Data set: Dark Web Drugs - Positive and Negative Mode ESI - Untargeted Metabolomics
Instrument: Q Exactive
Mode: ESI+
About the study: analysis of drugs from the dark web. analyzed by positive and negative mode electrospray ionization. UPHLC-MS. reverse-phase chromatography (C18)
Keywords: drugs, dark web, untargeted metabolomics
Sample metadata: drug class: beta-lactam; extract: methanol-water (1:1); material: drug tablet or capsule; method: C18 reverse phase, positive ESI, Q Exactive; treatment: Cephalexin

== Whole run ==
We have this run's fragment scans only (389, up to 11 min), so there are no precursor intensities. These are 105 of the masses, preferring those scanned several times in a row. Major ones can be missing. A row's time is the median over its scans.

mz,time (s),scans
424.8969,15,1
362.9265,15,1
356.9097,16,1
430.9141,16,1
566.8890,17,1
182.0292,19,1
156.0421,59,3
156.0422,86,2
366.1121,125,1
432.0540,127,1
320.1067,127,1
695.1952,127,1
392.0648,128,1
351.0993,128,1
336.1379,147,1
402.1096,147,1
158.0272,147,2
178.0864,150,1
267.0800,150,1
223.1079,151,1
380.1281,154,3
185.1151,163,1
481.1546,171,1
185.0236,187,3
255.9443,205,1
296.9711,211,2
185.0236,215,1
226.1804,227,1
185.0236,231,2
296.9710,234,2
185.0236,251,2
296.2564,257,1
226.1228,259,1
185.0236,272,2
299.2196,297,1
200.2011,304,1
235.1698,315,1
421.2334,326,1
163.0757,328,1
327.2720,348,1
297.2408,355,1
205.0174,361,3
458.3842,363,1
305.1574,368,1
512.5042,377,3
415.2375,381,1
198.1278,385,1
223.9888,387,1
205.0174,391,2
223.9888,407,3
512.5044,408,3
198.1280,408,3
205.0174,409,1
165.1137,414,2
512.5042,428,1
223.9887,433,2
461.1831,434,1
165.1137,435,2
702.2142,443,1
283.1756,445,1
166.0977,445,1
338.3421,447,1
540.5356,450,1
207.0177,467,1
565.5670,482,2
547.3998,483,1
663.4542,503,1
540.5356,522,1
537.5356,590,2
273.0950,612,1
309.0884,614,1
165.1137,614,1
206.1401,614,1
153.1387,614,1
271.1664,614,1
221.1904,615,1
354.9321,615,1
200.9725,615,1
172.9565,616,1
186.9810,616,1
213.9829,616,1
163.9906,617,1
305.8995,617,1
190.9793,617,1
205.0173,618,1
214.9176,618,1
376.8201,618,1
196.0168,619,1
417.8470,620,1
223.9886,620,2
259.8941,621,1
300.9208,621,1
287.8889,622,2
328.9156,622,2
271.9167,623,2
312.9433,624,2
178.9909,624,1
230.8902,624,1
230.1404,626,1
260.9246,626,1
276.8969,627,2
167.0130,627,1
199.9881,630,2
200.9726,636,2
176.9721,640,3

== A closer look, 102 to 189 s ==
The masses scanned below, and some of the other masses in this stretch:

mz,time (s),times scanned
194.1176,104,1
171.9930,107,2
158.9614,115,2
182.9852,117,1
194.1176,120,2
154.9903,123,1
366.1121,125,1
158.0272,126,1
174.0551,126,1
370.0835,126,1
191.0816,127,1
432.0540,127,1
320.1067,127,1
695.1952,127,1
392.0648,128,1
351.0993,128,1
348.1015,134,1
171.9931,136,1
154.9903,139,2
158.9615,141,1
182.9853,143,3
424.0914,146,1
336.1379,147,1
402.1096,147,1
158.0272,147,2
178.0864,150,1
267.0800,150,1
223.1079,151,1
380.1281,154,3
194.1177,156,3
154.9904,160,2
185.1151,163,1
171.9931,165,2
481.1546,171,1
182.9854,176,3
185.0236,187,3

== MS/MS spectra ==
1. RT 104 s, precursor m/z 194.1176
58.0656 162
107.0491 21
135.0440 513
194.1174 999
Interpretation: Tentatively (4-carboxyphenyl)methyl-trimethylazanium, C[N+](C)(C)Cc1ccc(C(=O)O)cc1 (C11H16NO2, [M]+).
Annotated peaks: 58.0656 C3H8N+; 107.0491 C7H7O+; 135.0440 C8H7O2+; 194.1174 C11H16NO2+ (precursor)
Chance of each structure for C11H16NO2 [M]+: (4-carboxyphenyl)methyl-trimethylazanium, C[N+](C)(C)Cc1ccc(C(=O)O)cc1 (58%); (3-carboxyphenyl)methyl-trimethylazanium, C[N+](C)(C)Cc1cccc(C(=O)O)c1 (6%); none of these (36%)

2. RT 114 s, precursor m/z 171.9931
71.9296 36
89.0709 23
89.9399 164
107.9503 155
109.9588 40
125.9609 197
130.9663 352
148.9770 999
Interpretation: Reads as inorganic or metal-containing ion.

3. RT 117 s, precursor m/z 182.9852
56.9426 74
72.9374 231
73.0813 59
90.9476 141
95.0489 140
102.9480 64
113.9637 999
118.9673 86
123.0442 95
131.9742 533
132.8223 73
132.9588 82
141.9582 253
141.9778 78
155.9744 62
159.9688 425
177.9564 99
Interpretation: Reads as inorganic or metal-containing ion.

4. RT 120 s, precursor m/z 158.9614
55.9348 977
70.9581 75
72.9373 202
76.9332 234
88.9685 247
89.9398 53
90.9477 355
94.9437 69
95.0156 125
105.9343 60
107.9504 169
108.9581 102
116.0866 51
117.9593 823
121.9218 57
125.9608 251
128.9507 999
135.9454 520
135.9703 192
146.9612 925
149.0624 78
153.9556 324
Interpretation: Reads as salt cluster ion.

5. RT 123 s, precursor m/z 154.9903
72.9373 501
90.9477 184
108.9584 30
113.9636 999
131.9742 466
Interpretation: Reads as inorganic or metal-containing ion.

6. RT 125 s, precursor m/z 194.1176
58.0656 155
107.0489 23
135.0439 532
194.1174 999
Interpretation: Tentatively (4-carboxyphenyl)methyl-trimethylazanium, C[N+](C)(C)Cc1ccc(C(=O)O)cc1 (C11H16NO2, [M]+).
Annotated peaks: 58.0656 C3H8N+; 107.0489 C7H7O+; 135.0439 C8H7O2+; 194.1174 C11H16NO2+ (precursor)
Chance of each structure for C11H16NO2 [M]+: (4-carboxyphenyl)methyl-trimethylazanium, C[N+](C)(C)Cc1ccc(C(=O)O)cc1 (58%); (3-carboxyphenyl)methyl-trimethylazanium, C[N+](C)(C)Cc1cccc(C(=O)O)c1 (6%); none of these (36%)

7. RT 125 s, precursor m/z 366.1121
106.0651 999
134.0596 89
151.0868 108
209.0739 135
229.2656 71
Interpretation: Best ion formula, uncertain: C16H20N3O5S+.
Annotated peaks: 106.0651 C7H8N+; 134.0596 C8H8NO+; 151.0868 C8H11N2O+; 209.0739 C10H13N2OS+

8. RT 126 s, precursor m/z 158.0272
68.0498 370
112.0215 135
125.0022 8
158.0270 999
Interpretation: C6H8NO2S+; most likely C6H7NO2S as [M+H]+. No structure assigned.
Annotated peaks: 68.0498 C4H6N+; 112.0215 C5H6NS+; 158.0270 C6H8NO2S+ (precursor)

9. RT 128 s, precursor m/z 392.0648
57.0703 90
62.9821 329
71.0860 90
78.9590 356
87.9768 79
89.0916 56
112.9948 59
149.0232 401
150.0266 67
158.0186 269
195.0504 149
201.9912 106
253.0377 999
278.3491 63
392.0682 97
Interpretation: Not annotated.

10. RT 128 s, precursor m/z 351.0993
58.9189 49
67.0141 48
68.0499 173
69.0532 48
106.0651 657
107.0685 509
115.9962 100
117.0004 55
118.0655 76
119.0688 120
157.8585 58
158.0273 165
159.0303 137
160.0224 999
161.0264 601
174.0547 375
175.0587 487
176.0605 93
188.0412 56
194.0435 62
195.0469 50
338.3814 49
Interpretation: Not annotated.

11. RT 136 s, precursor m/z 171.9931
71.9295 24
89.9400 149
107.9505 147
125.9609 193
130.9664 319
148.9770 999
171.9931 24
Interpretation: Reads as inorganic or metal-containing ion.

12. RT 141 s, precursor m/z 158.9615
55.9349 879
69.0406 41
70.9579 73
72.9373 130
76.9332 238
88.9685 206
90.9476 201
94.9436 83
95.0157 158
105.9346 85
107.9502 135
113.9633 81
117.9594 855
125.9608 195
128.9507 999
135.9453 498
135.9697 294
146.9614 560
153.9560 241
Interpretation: Reads as salt cluster ion.

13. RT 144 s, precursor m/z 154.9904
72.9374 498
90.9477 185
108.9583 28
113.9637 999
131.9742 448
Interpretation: Reads as inorganic or metal-containing ion.

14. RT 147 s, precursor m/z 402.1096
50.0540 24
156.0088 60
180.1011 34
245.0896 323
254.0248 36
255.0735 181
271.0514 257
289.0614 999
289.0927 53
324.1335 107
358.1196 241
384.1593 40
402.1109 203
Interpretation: Best ion formula, uncertain: C17H21N3NaO5S+. Class: Carboxylic acids and derivatives.
Annotated peaks: 245.0896 C11H14N2NaO3+; 255.0735 C12H12N2NaO3+; 271.0514 C12H12N2NaO2S+; 289.0614 C12H14N2NaO3S+; 358.1196 C16H21N3NaO3S+; 402.1109 C17H21N3NaO5S+ (precursor)

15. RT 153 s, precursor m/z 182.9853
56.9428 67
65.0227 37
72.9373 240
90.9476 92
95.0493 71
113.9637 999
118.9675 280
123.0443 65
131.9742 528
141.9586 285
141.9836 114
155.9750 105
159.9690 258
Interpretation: Reads as inorganic or metal-containing ion.

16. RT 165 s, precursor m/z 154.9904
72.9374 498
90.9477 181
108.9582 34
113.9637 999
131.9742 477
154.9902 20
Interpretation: Reads as inorganic or metal-containing ion.

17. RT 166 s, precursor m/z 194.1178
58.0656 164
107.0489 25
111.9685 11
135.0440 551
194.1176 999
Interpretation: Tentatively (4-carboxyphenyl)methyl-trimethylazanium, C[N+](C)(C)Cc1ccc(C(=O)O)cc1 (C11H16NO2, [M]+).
Annotated peaks: 58.0656 C3H8N+; 107.0489 C7H7O+; 135.0440 C8H7O2+; 194.1176 C11H16NO2+ (precursor)
Chance of each structure for C11H16NO2 [M]+: (4-carboxyphenyl)methyl-trimethylazanium, C[N+](C)(C)Cc1ccc(C(=O)O)cc1 (58%); (3-carboxyphenyl)methyl-trimethylazanium, C[N+](C)(C)Cc1cccc(C(=O)O)c1 (6%); none of these (36%)

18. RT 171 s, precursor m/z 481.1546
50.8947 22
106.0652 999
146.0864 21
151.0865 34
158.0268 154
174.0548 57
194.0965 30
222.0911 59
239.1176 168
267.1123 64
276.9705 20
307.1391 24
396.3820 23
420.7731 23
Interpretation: Likely CC1=C(C(=O)O)N2C(=O)C(NC(=O)C(NC(=O)C(N)c3ccccc3)c3ccccc3)C2SC1 or a close isomer (C24H24N4O5S, [M+H]+). Class: Lactams.
Annotated peaks: 106.0652 C7H8N+; 158.0268 C6H8NO2S+; 174.0548 C10H8NO2+

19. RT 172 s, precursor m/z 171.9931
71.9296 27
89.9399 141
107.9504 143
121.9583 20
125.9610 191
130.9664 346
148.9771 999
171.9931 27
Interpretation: Reads as inorganic or metal-containing ion.

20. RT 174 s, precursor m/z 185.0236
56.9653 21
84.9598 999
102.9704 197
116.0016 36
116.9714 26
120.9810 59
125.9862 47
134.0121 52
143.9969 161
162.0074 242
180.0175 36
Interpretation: Reads as calcium adduct ion (CaC5H9N2O3+).

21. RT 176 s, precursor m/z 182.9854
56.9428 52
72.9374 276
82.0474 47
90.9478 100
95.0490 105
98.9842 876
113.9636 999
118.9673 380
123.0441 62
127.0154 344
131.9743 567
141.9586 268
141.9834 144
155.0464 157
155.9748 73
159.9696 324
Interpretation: Reads as inorganic or metal-containing ion.

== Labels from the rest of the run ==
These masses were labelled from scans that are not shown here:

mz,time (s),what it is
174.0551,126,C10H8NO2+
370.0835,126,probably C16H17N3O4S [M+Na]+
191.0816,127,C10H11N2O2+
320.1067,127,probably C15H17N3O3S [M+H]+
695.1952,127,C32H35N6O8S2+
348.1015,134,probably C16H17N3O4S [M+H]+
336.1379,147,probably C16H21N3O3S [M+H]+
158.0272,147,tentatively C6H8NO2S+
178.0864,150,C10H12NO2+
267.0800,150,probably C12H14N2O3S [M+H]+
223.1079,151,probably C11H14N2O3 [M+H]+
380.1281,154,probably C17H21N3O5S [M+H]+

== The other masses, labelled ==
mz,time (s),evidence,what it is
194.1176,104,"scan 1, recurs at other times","tentatively (4-carboxyphenyl)methyl-trimethylazanium, C11H16NO2 [M]+, usually a lab contaminant (perhaps background, or a peak's tail)"
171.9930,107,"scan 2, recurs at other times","probably an inorganic or metal-containing ion (perhaps background, or a peak's tail)"
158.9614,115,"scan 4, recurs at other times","probably a salt cluster ion (perhaps background, or a peak's tail)"
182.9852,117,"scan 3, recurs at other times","probably an inorganic or metal-containing ion (perhaps background, or a peak's tail)"
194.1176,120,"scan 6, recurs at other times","tentatively (4-carboxyphenyl)methyl-trimethylazanium, C11H16NO2 [M]+, usually a lab contaminant (perhaps background, or a peak's tail)"
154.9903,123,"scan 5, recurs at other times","probably an inorganic or metal-containing ion (perhaps background, or a peak's tail)"
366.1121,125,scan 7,tentatively C16H20N3O5S+
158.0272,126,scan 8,probably C6H7NO2S [M+H]+
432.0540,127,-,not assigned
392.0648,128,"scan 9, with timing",probably [M+2Na-H]+ of the molecule that gives 370.0835 (C16H17N3O4S)
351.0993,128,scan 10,not assigned
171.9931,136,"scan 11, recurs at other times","probably an inorganic or metal-containing ion (perhaps background, or a peak's tail)"
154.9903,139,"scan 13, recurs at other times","probably an inorganic or metal-containing ion (perhaps background, or a peak's tail)"
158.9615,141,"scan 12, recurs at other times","probably a salt cluster ion (perhaps background, or a peak's tail)"
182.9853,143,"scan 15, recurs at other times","probably an inorganic or metal-containing ion (perhaps background, or a peak's tail)"
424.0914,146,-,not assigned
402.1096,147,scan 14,tentatively C17H21N3NaO5S+
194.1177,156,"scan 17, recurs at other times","tentatively (4-carboxyphenyl)methyl-trimethylazanium, C11H16NO2 [M]+, usually a lab contaminant (perhaps background, or a peak's tail)"
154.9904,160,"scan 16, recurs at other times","probably an inorganic or metal-containing ion (perhaps background, or a peak's tail)"
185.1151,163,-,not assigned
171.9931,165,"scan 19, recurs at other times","probably an inorganic or metal-containing ion (perhaps background, or a peak's tail)"
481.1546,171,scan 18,"likely CC1=C(C(=O)O)N2C(=O)C(NC(=O)C(NC(=O)C(N)c3ccccc3)c3ccccc3)C2SC1 or an isomer, C24H24N4O5S [M+H]+"
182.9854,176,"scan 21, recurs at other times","probably an inorganic or metal-containing ion (perhaps background, or a peak's tail)"
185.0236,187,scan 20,probably a calcium adduct ion

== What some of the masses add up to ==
- At 126 s, 2 masses probably come from one molecule, C16H17N3O4S: 370.0835 [M+Na]+ and 392.0648 [M+2Na-H]+.